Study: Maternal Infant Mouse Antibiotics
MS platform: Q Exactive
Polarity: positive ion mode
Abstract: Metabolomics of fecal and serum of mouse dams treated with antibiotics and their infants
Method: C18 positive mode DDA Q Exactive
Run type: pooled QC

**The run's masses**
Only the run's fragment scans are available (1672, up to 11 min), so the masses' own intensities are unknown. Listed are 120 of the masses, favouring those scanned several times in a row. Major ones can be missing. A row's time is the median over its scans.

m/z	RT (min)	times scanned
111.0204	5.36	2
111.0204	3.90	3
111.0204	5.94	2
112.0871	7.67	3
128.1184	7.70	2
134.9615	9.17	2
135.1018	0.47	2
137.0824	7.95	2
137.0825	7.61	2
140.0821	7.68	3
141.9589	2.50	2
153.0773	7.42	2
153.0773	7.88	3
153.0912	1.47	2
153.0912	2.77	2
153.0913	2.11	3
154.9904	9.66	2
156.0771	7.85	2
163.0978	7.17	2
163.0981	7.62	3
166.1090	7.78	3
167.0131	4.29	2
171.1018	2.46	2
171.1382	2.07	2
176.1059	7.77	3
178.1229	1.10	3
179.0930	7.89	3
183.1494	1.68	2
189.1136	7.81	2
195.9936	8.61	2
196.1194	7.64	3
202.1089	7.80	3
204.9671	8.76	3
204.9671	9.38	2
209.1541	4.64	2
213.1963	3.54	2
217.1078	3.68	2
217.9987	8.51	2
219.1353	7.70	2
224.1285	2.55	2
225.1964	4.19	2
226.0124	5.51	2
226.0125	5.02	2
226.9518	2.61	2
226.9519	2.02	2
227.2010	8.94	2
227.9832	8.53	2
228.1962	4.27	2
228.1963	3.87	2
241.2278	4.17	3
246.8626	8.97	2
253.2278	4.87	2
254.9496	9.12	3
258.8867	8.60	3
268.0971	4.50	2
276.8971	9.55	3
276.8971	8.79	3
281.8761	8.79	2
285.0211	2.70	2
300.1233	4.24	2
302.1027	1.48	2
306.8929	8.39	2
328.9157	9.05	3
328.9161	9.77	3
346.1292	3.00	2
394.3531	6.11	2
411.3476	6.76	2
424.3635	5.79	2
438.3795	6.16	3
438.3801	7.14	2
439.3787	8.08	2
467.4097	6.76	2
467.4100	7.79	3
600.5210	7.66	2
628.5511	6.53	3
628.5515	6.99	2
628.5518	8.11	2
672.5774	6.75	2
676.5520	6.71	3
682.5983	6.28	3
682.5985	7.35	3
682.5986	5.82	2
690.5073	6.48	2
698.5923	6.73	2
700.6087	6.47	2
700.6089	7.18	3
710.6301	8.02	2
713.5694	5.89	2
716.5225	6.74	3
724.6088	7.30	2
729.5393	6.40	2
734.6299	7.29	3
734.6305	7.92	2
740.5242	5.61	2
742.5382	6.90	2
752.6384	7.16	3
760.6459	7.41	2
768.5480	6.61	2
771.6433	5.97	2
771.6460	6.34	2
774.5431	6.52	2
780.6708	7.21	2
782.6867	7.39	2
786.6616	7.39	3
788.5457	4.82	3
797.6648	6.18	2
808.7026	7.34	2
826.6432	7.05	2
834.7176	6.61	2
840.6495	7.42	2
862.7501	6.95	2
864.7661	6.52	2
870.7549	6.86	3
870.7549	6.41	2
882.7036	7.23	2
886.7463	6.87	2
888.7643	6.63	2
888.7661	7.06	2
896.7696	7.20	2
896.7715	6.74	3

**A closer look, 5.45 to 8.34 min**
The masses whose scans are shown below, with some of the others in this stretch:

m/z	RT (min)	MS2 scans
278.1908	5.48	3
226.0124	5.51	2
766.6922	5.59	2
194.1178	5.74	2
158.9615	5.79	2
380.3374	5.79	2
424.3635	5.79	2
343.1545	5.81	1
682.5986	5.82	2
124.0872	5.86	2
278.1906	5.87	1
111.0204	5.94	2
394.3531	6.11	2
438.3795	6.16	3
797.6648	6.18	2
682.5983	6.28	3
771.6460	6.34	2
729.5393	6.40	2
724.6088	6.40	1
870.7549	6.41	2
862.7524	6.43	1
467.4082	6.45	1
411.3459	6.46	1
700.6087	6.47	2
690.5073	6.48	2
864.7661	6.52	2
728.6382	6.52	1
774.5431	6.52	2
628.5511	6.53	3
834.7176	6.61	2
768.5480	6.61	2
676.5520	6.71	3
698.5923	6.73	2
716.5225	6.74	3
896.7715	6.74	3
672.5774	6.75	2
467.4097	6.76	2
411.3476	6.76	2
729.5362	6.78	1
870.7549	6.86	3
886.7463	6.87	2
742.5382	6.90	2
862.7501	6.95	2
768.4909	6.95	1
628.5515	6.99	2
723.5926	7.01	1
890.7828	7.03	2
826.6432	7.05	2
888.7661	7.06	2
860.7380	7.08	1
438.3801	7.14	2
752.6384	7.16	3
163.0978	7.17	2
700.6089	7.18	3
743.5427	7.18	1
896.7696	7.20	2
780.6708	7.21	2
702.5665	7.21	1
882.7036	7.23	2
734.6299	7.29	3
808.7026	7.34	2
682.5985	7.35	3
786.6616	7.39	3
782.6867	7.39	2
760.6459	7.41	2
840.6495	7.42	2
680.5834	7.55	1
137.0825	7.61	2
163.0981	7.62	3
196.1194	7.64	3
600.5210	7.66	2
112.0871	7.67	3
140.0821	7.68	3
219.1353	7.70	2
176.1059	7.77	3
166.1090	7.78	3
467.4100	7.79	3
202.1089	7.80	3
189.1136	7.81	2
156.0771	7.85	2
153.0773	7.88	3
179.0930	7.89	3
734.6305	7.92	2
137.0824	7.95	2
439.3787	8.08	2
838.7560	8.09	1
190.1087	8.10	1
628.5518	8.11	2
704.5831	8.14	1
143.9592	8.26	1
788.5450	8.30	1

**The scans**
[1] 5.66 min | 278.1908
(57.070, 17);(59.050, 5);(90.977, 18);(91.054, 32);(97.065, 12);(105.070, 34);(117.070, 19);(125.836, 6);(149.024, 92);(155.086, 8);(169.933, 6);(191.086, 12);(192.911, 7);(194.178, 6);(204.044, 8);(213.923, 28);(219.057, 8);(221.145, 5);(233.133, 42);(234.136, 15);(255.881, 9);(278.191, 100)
Composition C20H24N+; not identified further.

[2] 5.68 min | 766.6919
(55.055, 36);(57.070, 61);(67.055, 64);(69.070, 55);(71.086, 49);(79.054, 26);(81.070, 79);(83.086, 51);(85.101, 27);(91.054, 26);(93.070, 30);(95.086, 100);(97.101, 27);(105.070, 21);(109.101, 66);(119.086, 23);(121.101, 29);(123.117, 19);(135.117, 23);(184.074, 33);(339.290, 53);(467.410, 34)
By mass alone: 135.117 C10H15+, 123.117 C9H15+, 121.101 C9H13+, 119.086 C9H11+, 109.101 C8H13+, 105.070 C8H9+, 97.101 C7H13+, 95.086 C7H11+, 93.070 C7H9+, 91.054 C7H7+, 85.101 C6H13+, 83.086 C6H11+, 81.070 C6H9+, 79.054 C6H7+, 71.086 C5H11+, 69.070 C5H9+, 67.055 C5H7+, 57.070 C4H9+. Often a marker: 91.054 (benzyl or tropylium); isomers are possible. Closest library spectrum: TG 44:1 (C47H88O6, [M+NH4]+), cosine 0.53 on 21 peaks; too weak to name it. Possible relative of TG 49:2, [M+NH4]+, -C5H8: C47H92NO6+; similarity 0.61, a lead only.

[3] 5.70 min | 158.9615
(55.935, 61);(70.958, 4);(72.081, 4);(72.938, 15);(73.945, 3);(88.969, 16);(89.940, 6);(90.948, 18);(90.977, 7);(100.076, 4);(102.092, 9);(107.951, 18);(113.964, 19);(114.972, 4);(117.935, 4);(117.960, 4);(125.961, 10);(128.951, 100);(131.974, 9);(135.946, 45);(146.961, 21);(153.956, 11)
Reads as salt cluster ion. (p = 0.80)

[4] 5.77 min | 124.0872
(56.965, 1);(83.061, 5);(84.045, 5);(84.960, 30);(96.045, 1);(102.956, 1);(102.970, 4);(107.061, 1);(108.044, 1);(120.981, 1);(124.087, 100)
Tentative composition C6H10N3+. May be an in-source fragment.

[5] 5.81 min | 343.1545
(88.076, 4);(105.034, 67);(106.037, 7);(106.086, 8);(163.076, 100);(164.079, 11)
[M+H]+ of C20H22O5; best candidate, uncertain: Di(propylene glycol) dibenzoate, CC(COCC(C)OC(=O)c1ccccc1)OC(=O)c1ccccc1. (p = 0.61). Likely class: Benzene and substituted derivatives.
Possible structures for C20H22O5 [M+H]+ (probability):
- Di(propylene glycol) dibenzoate, CC(COCC(C)OC(=O)c1ccccc1)OC(=O)c1ccccc1, p=0.61
- 2-(2-benzoyloxypropoxy)propyl benzoate, CC(COC(=O)c1ccccc1)OCC(C)OC(=O)c1ccccc1, p=0.11
- 3-(3-benzoyloxypropoxy)propyl benzoate, O=C(OCCCOCCCOC(=O)c1ccccc1)c1ccccc1, p=0.10
- 2-(1-benzoyloxypropan-2-yloxy)propyl benzoate, CC(COC(=O)c1ccccc1)OC(C)COC(=O)c1ccccc1, p=0.09
- other, p=0.09
Assigned peaks:
- m/z 163.076 C10H11O2+
- m/z 105.034 C7H5O+

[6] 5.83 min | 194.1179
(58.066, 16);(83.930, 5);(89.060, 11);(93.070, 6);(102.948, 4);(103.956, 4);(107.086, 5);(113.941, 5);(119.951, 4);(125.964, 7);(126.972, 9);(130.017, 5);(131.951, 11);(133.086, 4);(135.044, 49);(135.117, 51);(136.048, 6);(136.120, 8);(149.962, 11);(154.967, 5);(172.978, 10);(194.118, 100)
C11H16NO2+; most likely C11H15NO2 as [M+H]+. No structure assigned. This scan alone may not settle the call. (p = 0.83).
Assigned peaks:
- m/z 194.118 C11H16NO2+ precursor
- m/z 135.117 C10H15+
- m/z 135.044 C8H7O2+
- m/z 107.086 C8H11+
- m/z 93.070 C7H9+
- m/z 58.066 C3H8N+

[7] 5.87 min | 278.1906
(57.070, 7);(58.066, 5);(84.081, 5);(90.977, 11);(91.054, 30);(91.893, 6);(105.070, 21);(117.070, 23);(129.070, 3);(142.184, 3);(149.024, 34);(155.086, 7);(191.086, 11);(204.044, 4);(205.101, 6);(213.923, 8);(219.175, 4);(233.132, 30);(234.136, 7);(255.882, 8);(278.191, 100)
Composition C20H24N+; not identified further. (p = 1.00). Likely class: Dibenzocycloheptenes.
Assigned peaks:
- m/z 278.191 C20H24N+ precursor
- m/z 233.132 C18H17+
- m/z 205.101 C16H13+
- m/z 191.086 C15H11+
- m/z 155.086 C12H11+
- m/z 129.070 C10H9+
- m/z 117.070 C9H9+
- m/z 105.070 C8H9+
- m/z 91.054 C7H7+
- m/z 84.081 C5H10N+
- m/z 58.066 C3H8N+
- m/z 57.070 C4H9+

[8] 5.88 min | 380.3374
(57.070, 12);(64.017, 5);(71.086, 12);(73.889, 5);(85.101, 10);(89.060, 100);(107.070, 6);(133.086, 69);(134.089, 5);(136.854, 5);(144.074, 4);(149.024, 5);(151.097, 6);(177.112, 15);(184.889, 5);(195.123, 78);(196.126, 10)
[M+NH4]+ of C20H42O5; a weak lead is 3,6,9,12-Tetraoxatetracosan-1-ol, CCCCCCCCCCCCOCCOCCOCCOCCO or something close to it. (p = 0.69). Likely class: Organooxygen compounds.
Assigned peaks:
- m/z 195.123 C8H19O5+
- m/z 151.097 C6H15O4+
- m/z 107.070 C4H11O3+
- m/z 85.101 C6H13+
- m/z 71.086 C5H11+
- m/z 57.070 C4H9+

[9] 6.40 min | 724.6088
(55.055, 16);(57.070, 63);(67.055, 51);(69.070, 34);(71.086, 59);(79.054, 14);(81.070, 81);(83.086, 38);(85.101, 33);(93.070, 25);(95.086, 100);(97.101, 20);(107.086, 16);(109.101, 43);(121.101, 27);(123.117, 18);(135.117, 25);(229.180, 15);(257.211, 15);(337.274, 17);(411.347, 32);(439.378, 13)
Tentative composition C43H82NO7+.
Assigned peaks:
- m/z 439.378 C27H51O4+
- m/z 411.347 C25H47O4+
- m/z 337.274 C21H37O3+
- m/z 257.211 C15H29O3+
- m/z 229.180 C13H25O3+
- m/z 135.117 C10H15+
- m/z 123.117 C9H15+
- m/z 121.101 C9H13+
- m/z 109.101 C8H13+
- m/z 107.086 C8H11+
- m/z 97.101 C7H13+
- m/z 95.086 C7H11+
- m/z 93.070 C7H9+
- m/z 85.101 C6H13+
- m/z 83.086 C6H11+
- m/z 81.070 C6H9+
- m/z 79.054 C6H7+
- m/z 71.086 C5H11+
- m/z 69.070 C5H9+
- m/z 67.055 C5H7+
- m/z 57.070 C4H9+
- m/z 55.055 C4H7+

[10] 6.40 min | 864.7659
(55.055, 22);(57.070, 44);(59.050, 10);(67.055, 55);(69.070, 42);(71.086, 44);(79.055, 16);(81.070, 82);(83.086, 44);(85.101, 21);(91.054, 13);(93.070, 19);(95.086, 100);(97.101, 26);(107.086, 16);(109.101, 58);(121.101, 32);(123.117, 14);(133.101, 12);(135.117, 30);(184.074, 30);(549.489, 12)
Tentative composition C53H102NO7+.
Assigned peaks:
- m/z 549.489 C35H65O4+
- m/z 135.117 C10H15+
- m/z 133.101 C10H13+
- m/z 123.117 C9H15+
- m/z 121.101 C9H13+
- m/z 109.101 C8H13+
- m/z 107.086 C8H11+
- m/z 97.101 C7H13+
- m/z 95.086 C7H11+
- m/z 93.070 C7H9+
- m/z 91.054 C7H7+
- m/z 85.101 C6H13+
- m/z 83.086 C6H11+
- m/z 81.070 C6H9+
- m/z 79.055 C6H7+
- m/z 71.086 C5H11+
- m/z 69.070 C5H9+
- m/z 67.055 C5H7+
- m/z 59.050 C3H7O+
- m/z 57.070 C4H9+
- m/z 55.055 C4H7+

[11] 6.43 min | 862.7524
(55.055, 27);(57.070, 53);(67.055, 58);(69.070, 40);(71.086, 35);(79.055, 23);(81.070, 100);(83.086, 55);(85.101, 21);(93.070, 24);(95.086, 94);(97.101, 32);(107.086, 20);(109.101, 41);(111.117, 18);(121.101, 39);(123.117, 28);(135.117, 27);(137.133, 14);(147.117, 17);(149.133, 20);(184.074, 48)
By mass alone: 149.133 C11H17+, 147.117 C11H15+, 137.133 C10H17+, 135.117 C10H15+, 123.117 C9H15+, 121.101 C9H13+, 111.117 C8H15+, 109.101 C8H13+, 107.086 C8H11+, 97.101 C7H13+, 95.086 C7H11+, 93.070 C7H9+, 85.101 C6H13+, 83.086 C6H11+, 81.070 C6H9+, 79.055 C6H7+, 71.086 C5H11+, 69.070 C5H9+, 67.055 C5H7+, 57.070 C4H9+.

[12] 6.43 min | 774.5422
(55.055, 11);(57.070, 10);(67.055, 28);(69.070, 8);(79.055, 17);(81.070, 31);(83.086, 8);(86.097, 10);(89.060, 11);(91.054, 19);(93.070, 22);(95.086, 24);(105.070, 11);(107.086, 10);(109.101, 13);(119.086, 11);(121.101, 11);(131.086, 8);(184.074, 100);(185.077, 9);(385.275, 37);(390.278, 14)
Tentative composition C45H77NO7P+. (p = 0.80). Likely class: Glycerophospholipids.
Assigned peaks:
- m/z 390.278 C20H41NO4P+
- m/z 385.275 C25H37O3+
- m/z 184.074 C5H15NO4P+
- m/z 131.086 C10H11+
- m/z 121.101 C9H13+
- m/z 119.086 C9H11+
- m/z 109.101 C8H13+
- m/z 107.086 C8H11+
- m/z 105.070 C8H9+
- m/z 95.086 C7H11+
- m/z 93.070 C7H9+
- m/z 91.054 C7H7+
- m/z 86.097 C5H12N+
- m/z 83.086 C6H11+
- m/z 81.070 C6H9+
- m/z 79.055 C6H7+
- m/z 69.070 C5H9+
- m/z 67.055 C5H7+
- m/z 57.070 C4H9+
- m/z 55.055 C4H7+

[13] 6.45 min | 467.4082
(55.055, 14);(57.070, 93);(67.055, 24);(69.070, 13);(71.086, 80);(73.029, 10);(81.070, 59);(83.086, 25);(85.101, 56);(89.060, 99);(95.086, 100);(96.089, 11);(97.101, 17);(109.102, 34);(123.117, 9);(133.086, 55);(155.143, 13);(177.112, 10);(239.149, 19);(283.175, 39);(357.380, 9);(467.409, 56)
Tentative composition C29H55O4+.
Assigned peaks:
- m/z 467.409 C29H55O4+ precursor
- m/z 155.143 C10H19O+
- m/z 123.117 C9H15+
- m/z 109.102 C8H13+
- m/z 97.101 C7H13+
- m/z 95.086 C7H11+
- m/z 85.101 C6H13+
- m/z 83.086 C6H11+
- m/z 81.070 C6H9+
- m/z 73.029 C3H5O2+
- m/z 71.086 C5H11+
- m/z 69.070 C5H9+
- m/z 67.055 C5H7+
- m/z 57.070 C4H9+
- m/z 55.055 C4H7+

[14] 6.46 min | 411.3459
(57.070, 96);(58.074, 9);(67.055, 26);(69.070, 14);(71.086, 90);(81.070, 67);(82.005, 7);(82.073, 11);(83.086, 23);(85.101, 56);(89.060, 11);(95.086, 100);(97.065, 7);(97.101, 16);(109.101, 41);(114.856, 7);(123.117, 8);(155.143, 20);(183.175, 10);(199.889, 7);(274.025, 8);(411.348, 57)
Tentative composition C25H47O4+.
Assigned peaks:
- m/z 411.348 C25H47O4+ precursor
- m/z 183.175 C12H23O+
- m/z 155.143 C10H19O+
- m/z 123.117 C9H15+
- m/z 109.101 C8H13+
- m/z 97.101 C7H13+
- m/z 97.065 C6H9O+
- m/z 95.086 C7H11+
- m/z 85.101 C6H13+
- m/z 83.086 C6H11+
- m/z 81.070 C6H9+
- m/z 71.086 C5H11+
- m/z 69.070 C5H9+
- m/z 67.055 C5H7+
- m/z 57.070 C4H9+

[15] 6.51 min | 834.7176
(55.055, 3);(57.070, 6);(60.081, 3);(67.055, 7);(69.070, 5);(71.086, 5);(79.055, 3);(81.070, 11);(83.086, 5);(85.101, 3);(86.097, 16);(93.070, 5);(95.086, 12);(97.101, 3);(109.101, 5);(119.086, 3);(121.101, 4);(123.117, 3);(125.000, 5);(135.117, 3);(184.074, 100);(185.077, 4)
By mass alone: 109.101 C8H13+, 95.086 C7H11+, 86.097 C5H12N+, 81.070 C6H9+, 71.086 C5H11+, 67.055 C5H7+.

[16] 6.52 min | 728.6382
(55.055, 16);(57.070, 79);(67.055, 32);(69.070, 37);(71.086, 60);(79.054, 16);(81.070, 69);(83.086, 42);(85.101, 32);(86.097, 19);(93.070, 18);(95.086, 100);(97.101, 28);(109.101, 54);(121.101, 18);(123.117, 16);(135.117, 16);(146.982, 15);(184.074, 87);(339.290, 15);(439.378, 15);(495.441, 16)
By mass alone: 135.117 C10H15+, 123.117 C9H15+, 121.101 C9H13+, 109.101 C8H13+, 97.101 C7H13+, 95.086 C7H11+, 93.070 C7H9+, 86.097 C5H12N+, 85.101 C6H13+, 83.086 C6H11+, 81.070 C6H9+, 79.054 C6H7+, 71.086 C5H11+, 69.070 C5H9+, 67.055 C5H7+.

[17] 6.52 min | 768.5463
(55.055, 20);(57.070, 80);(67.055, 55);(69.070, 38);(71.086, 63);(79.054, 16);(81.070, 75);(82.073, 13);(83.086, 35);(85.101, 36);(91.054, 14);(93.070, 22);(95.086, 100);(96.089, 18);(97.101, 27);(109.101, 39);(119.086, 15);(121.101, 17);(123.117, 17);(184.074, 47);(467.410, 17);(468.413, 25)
By mass alone: 123.117 C9H15+, 121.101 C9H13+, 119.086 C9H11+, 109.101 C8H13+, 97.101 C7H13+, 95.086 C7H11+, 93.070 C7H9+, 91.054 C7H7+, 85.101 C6H13+, 83.086 C6H11+, 81.070 C6H9+, 79.054 C6H7+, 71.086 C5H11+, 69.070 C5H9+, 67.055 C5H7+.

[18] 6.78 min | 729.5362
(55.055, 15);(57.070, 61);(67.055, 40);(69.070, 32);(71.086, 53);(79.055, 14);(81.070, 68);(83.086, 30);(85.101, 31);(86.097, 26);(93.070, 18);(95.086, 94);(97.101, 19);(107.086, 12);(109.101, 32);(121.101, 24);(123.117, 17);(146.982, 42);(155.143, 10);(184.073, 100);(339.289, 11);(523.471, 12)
By mass alone: 155.143 C10H19O+, 123.117 C9H15+, 121.101 C9H13+, 109.101 C8H13+, 107.086 C8H11+, 97.101 C7H13+, 95.086 C7H11+, 93.070 C7H9+, 86.097 C5H12N+, 85.101 C6H13+, 83.086 C6H11+, 81.070 C6H9+, 79.055 C6H7+, 71.086 C5H11+, 69.070 C5H9+, 67.055 C5H7+.

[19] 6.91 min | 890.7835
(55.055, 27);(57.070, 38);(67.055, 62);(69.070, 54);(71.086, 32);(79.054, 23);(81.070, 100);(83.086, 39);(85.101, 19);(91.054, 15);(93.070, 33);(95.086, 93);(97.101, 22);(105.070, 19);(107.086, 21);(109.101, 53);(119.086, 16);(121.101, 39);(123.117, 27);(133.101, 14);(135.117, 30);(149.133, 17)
C55H104NO7+; most likely C55H100O7 as [M+NH4]+. No structure assigned. (p = 0.94). Likely class: Glycerolipids.
Assigned peaks:
- m/z 149.133 C11H17+
- m/z 135.117 C10H15+
- m/z 133.101 C10H13+
- m/z 123.117 C9H15+
- m/z 121.101 C9H13+
- m/z 119.086 C9H11+
- m/z 109.101 C8H13+
- m/z 107.086 C8H11+
- m/z 105.070 C8H9+
- m/z 97.101 C7H13+
- m/z 95.086 C7H11+
- m/z 93.070 C7H9+
- m/z 91.054 C7H7+
- m/z 85.101 C6H13+
- m/z 83.086 C6H11+
- m/z 81.070 C6H9+
- m/z 79.054 C6H7+
- m/z 71.086 C5H11+
- m/z 69.070 C5H9+
- m/z 67.055 C5H7+
- m/z 57.070 C4H9+
- m/z 55.055 C4H7+

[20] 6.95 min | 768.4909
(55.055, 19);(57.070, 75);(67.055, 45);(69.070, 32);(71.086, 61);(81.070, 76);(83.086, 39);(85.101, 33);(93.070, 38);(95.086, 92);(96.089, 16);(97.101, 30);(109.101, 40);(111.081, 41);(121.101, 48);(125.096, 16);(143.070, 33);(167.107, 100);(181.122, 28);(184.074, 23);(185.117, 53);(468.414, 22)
[M+NH4]+ of C41H66O12, probably Monactin, CCC1CC2CCC(O2)C(C)C(=O)OC(C)CC2CCC(O2)C(C)C(=O)OC(C)CC2CCC(O2)C(C)C(=O)OC(C)CC2CCC(O2)C(C)C(=O)O1. (p = 0.80).
Possible structures for C41H66O12 [M+NH4]+ (probability):
- Monactin, CCC1CC2CCC(O2)C(C)C(=O)OC(C)CC2CCC(O2)C(C)C(=O)OC(C)CC2CCC(O2)C(C)C(=O)OC(C)CC2CCC(O2)C(C)C(=O)O1, p=0.80
- CC1CC2CCC(O2)C(C)C(=O)OC(C)CC2CCC(O2)C(C)C(=O)OC(C)CC2CCC(O2)C(C)C(=O)OC(C)CC2CCC(O2)C(C)C(=O)CO1, p=0.03
- other, p=0.17
Assigned peaks:
- m/z 185.117 C10H17O3+
- m/z 181.122 C11H17O2+
- m/z 167.107 C10H15O2+
- m/z 143.070 C7H11O3+
- m/z 125.096 C8H13O+
- m/z 121.101 C9H13+
- m/z 111.081 C7H11O+
- m/z 109.101 C8H13+
- m/z 97.101 C7H13+
- m/z 95.086 C7H11+
- m/z 93.070 C7H9+
- m/z 85.101 C6H13+
- m/z 83.086 C6H11+
- m/z 81.070 C6H9+
- m/z 71.086 C5H11+
- m/z 69.070 C5H9+
- m/z 67.055 C5H7+
- m/z 57.070 C4H9+
- m/z 55.055 C4H7+

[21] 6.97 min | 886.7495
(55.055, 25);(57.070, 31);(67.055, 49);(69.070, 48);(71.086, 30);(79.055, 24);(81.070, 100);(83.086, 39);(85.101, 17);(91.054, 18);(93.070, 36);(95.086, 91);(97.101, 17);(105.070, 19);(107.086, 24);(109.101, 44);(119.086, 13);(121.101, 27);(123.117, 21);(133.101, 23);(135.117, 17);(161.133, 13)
C55H100NO7+; most likely C55H96O7 as [M+NH4]+. No structure assigned. (p = 0.93). Likely class: Glycerolipids.
Assigned peaks:
- m/z 161.133 C12H17+
- m/z 135.117 C10H15+
- m/z 133.101 C10H13+
- m/z 123.117 C9H15+
- m/z 121.101 C9H13+
- m/z 119.086 C9H11+
- m/z 109.101 C8H13+
- m/z 107.086 C8H11+
- m/z 105.070 C8H9+
- m/z 97.101 C7H13+
- m/z 95.086 C7H11+
- m/z 93.070 C7H9+
- m/z 91.054 C7H7+
- m/z 85.101 C6H13+
- m/z 83.086 C6H11+
- m/z 81.070 C6H9+
- m/z 79.055 C6H7+
- m/z 71.086 C5H11+
- m/z 69.070 C5H9+
- m/z 67.055 C5H7+
- m/z 57.070 C4H9+
- m/z 55.055 C4H7+

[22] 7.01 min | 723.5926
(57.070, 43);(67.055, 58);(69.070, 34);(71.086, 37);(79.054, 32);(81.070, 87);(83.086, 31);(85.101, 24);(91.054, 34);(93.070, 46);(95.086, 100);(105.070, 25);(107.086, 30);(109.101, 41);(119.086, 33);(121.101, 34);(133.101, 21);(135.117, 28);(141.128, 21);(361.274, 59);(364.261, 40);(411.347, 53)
Ranked ion formulas (unconfirmed): C47H79O5+ 0.80. Top candidate: [M+H]+ of C47H78O5. Assuming C47H79O5+: assigned ions: 411.347 C25H47O4+, 361.274 C23H37O3+, 141.128 C9H17O+, 135.117 C10H15+, 133.101 C10H13+, 121.101 C9H13+, 119.086 C9H11+, 109.101 C8H13+, 107.086 C8H11+, 105.070 C8H9+, 95.086 C7H11+, 93.070 C7H9+, 91.054 C7H7+, 85.101 C6H13+, 83.086 C6H11+, 81.070 C6H9+, 79.054 C6H7+, 71.086 C5H11+, 69.070 C5H9+, 67.055 C5H7+, 57.070 C4H9+.

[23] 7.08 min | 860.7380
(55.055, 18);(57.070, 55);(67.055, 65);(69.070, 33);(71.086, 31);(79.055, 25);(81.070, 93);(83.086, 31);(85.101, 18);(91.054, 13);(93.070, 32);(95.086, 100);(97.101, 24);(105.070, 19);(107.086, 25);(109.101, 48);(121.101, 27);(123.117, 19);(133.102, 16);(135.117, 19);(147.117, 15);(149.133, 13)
Tentative composition C53H98NO7+. (p = 0.52).
Assigned peaks:
- m/z 149.133 C11H17+
- m/z 147.117 C11H15+
- m/z 135.117 C10H15+
- m/z 133.102 C10H13+
- m/z 123.117 C9H15+
- m/z 121.101 C9H13+
- m/z 109.101 C8H13+
- m/z 107.086 C8H11+
- m/z 105.070 C8H9+
- m/z 97.101 C7H13+
- m/z 95.086 C7H11+
- m/z 93.070 C7H9+
- m/z 91.054 C7H7+
- m/z 85.101 C6H13+
- m/z 83.086 C6H11+
- m/z 81.070 C6H9+
- m/z 79.055 C6H7+
- m/z 71.086 C5H11+
- m/z 69.070 C5H9+
- m/z 67.055 C5H7+
- m/z 57.070 C4H9+
- m/z 55.055 C4H7+

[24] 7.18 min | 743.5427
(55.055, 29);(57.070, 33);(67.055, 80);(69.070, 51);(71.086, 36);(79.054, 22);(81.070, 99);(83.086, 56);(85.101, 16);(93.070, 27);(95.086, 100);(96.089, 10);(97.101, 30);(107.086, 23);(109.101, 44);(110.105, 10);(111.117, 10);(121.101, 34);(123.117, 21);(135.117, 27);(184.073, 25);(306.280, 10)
Likely the lipid PE 36:3 (C41H76NO8P, [M+H]+). What was isolated is the M+1 isotope of that ion. (p = 0.90)

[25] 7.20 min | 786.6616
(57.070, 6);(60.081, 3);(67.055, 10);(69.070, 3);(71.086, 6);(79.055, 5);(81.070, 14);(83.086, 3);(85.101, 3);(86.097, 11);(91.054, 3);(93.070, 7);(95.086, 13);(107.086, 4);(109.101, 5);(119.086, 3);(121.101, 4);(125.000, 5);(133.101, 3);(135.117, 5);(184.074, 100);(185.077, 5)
By mass alone: 95.086 C7H11+, 93.070 C7H9+, 86.097 C5H12N+, 81.070 C6H9+, 71.086 C5H11+, 67.055 C5H7+, 57.070 C4H9+.

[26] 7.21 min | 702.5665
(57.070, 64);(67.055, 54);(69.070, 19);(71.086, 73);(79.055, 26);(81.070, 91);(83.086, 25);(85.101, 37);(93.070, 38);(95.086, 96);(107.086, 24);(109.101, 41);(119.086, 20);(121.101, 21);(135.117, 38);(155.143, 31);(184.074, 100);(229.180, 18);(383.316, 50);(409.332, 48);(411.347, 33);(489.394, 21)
By mass alone: 155.143 C10H19O+, 135.117 C10H15+, 121.101 C9H13+, 119.086 C9H11+, 109.101 C8H13+, 107.086 C8H11+, 95.086 C7H11+, 93.070 C7H9+, 85.101 C6H13+, 83.086 C6H11+, 81.070 C6H9+, 79.055 C6H7+, 71.086 C5H11+, 69.070 C5H9+, 67.055 C5H7+.

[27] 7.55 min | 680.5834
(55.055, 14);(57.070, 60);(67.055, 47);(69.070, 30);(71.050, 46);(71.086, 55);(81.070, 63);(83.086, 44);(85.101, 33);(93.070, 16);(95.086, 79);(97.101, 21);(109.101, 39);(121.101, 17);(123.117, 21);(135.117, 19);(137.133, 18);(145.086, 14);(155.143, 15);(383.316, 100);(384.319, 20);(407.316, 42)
C41H78NO6+; most likely C41H74O6 as [M+NH4]+. No structure assigned. (p = 0.93). Likely class: Glycerolipids.
Assigned peaks:
- m/z 407.316 C25H43O4+
- m/z 383.316 C23H43O4+
- m/z 155.143 C10H19O+
- m/z 145.086 C7H13O3+
- m/z 137.133 C10H17+
- m/z 135.117 C10H15+
- m/z 123.117 C9H15+
- m/z 121.101 C9H13+
- m/z 109.101 C8H13+
- m/z 97.101 C7H13+
- m/z 95.086 C7H11+
- m/z 93.070 C7H9+
- m/z 85.101 C6H13+
- m/z 83.086 C6H11+
- m/z 81.070 C6H9+
- m/z 71.086 C5H11+
- m/z 71.050 C4H7O+
- m/z 69.070 C5H9+
- m/z 67.055 C5H7+
- m/z 57.070 C4H9+
- m/z 55.055 C4H7+

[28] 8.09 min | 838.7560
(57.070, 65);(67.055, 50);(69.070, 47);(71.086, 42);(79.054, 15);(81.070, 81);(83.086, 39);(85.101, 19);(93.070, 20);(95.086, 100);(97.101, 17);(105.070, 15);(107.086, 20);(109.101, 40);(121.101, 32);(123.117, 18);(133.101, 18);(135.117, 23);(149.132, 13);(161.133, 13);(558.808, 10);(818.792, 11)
By mass alone: 161.133 C12H17+, 149.132 C11H17+, 135.117 C10H15+, 133.101 C10H13+, 123.117 C9H15+, 121.101 C9H13+, 109.101 C8H13+, 107.086 C8H11+, 105.070 C8H9+, 97.101 C7H13+, 95.086 C7H11+, 93.070 C7H9+, 85.101 C6H13+, 83.086 C6H11+, 81.070 C6H9+, 79.054 C6H7+, 71.086 C5H11+, 69.070 C5H9+, 67.055 C5H7+, 57.070 C4H9+.

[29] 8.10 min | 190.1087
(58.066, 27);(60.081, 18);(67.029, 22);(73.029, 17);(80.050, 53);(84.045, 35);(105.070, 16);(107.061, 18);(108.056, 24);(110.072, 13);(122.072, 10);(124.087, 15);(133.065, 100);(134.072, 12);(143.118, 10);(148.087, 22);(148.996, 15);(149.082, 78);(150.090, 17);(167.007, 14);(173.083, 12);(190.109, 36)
Tentative composition C9H12N5+. (p = 0.76).
Assigned peaks:
- m/z 190.109 C9H12N5+ precursor
- m/z 173.083 C9H9N4+
- m/z 150.090 C7H10N4+•
- m/z 149.082 C7H9N4+
- m/z 148.087 C8H10N3+
- m/z 134.072 C7H8N3+
- m/z 124.087 C6H10N3+
- m/z 122.072 C6H8N3+
- m/z 110.072 C5H8N3+
- m/z 108.056 C5H6N3+
- m/z 107.061 C6H7N2+
- m/z 80.050 C5H6N+
- m/z 67.029 C3H3N2+
- m/z 58.066 C3H8N+

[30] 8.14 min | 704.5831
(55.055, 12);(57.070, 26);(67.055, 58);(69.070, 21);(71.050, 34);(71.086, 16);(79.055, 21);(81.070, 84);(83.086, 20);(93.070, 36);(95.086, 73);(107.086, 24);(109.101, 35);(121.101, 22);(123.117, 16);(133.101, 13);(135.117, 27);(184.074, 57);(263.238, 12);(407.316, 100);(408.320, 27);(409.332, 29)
Ranked ion formulas (unconfirmed): C43H78NO6+ 0.88. Top candidate: [M+NH4]+ of C43H74O6. Assuming C43H78NO6+: fragment formulas: 409.332 C25H45O4+, 407.316 C25H43O4+, 263.238 C18H31O+, 135.117 C10H15+, 133.101 C10H13+, 123.117 C9H15+, 121.101 C9H13+, 109.101 C8H13+, 107.086 C8H11+, 95.086 C7H11+, 93.070 C7H9+, 83.086 C6H11+, 81.070 C6H9+, 79.055 C6H7+, 71.086 C5H11+, 71.050 C4H7O+, 69.070 C5H9+, 67.055 C5H7+, 57.070 C4H9+, 55.055 C4H7+. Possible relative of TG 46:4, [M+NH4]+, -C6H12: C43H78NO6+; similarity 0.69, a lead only.

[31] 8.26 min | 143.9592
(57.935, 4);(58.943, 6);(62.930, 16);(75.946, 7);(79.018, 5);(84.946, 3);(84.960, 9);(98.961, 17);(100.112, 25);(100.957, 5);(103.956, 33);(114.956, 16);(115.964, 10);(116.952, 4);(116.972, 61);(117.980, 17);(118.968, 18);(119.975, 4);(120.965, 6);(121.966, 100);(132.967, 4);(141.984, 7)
Reads as inorganic or metal-containing ion. (p = 0.80)

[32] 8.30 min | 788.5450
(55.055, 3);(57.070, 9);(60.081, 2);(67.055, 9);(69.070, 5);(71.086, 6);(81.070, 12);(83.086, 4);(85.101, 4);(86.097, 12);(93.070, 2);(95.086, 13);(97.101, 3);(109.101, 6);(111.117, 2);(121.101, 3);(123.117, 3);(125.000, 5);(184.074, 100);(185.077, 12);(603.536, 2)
Likely the lipid PS 36:2 (C42H78NO10P, [M+H]+). (p = 0.84).
Assigned peaks:
- m/z 184.074 C5H15NO4P+
- m/z 125.000 C2H6O4P+
- m/z 109.101 C8H13+
- m/z 95.086 C7H11+
- m/z 86.097 C5H12N+
- m/z 85.101 C6H13+
- m/z 83.086 C6H11+
- m/z 81.070 C6H9+
- m/z 71.086 C5H11+
- m/z 69.070 C5H9+
- m/z 67.055 C5H7+
- m/z 57.070 C4H9+

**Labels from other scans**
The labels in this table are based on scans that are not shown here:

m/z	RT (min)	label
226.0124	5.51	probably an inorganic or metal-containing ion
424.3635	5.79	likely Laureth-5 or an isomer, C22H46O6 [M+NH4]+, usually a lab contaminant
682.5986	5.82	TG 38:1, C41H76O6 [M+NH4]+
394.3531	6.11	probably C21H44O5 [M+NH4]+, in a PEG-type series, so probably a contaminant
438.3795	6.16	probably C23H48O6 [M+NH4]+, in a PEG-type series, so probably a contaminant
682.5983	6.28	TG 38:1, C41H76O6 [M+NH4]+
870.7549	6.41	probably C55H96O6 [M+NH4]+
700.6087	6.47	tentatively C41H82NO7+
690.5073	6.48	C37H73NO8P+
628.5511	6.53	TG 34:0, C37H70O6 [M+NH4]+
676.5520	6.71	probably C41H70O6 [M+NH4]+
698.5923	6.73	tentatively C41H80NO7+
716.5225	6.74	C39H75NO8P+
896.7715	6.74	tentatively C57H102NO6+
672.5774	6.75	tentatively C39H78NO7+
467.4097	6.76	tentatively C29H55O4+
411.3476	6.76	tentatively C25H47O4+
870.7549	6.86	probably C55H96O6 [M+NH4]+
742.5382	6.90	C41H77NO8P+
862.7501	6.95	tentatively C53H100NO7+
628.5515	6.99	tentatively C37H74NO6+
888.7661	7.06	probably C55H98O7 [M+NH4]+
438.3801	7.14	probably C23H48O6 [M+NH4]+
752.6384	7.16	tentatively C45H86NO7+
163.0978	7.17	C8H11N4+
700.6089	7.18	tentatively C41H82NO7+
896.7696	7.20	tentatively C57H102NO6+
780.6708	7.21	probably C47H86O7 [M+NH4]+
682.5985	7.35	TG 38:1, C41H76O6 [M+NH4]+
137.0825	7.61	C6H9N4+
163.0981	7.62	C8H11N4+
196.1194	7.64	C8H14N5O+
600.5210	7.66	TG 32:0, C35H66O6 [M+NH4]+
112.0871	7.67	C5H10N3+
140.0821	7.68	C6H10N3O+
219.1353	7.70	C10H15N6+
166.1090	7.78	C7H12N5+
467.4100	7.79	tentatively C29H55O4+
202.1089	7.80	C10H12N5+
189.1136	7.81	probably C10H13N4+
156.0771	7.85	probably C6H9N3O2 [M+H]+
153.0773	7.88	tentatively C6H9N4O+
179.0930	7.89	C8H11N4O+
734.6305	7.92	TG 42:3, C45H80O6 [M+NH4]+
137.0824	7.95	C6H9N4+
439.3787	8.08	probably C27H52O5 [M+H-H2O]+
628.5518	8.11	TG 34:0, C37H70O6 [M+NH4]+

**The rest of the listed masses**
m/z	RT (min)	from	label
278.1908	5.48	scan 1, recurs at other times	probably C20H24N+ (perhaps background, or a peak's tail)
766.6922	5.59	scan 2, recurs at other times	unassigned (perhaps background, or a peak's tail)
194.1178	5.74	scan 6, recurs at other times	probably C11H15NO2 [M+H]+ (perhaps background, or a peak's tail)
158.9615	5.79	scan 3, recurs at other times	probably a salt cluster ion (perhaps background, or a peak's tail)
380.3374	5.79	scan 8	tentatively 3,6,9,12-Tetraoxatetracosan-1-ol or an isomer, C20H42O5 [M+NH4]+, usually a lab contaminant
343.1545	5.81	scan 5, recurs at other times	tentatively Di(propylene glycol) dibenzoate, C20H22O5 [M+H]+, usually a lab contaminant (perhaps background, or a peak's tail)
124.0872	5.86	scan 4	tentatively C6H10N3+
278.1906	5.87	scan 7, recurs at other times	C20H24N+ (perhaps background, or a peak's tail)
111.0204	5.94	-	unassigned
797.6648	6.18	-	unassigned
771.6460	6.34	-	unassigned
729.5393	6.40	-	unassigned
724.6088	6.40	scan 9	tentatively C43H82NO7+
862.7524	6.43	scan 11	unassigned
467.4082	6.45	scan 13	tentatively C29H55O4+
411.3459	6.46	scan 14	tentatively C25H47O4+
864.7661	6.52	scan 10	tentatively C53H102NO7+
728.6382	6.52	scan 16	unassigned
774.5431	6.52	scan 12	tentatively C45H77NO7P+
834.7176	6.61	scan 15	unassigned
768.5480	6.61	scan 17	unassigned
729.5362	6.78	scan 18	unassigned
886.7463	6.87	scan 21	probably C55H96O7 [M+NH4]+
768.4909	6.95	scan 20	likely Monactin, C41H66O12 [M+NH4]+
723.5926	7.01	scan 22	unassigned
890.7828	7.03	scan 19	probably C55H100O7 [M+NH4]+
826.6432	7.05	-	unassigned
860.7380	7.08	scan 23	tentatively C53H98NO7+
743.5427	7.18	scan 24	perhaps an isotope peak of C41H77NO8P+
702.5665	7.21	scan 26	unassigned
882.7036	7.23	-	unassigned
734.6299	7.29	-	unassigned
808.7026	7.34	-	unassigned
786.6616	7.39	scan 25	unassigned
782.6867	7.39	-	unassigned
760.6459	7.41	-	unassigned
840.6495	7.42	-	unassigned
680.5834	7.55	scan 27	probably C41H74O6 [M+NH4]+
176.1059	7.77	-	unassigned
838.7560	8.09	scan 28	unassigned
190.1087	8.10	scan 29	tentatively C9H12N5+
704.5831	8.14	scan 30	unassigned
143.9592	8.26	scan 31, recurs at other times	probably an inorganic or metal-containing ion (perhaps background, or a peak's tail)
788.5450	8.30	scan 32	likely PS 36:2, C42H78NO10P [M+H]+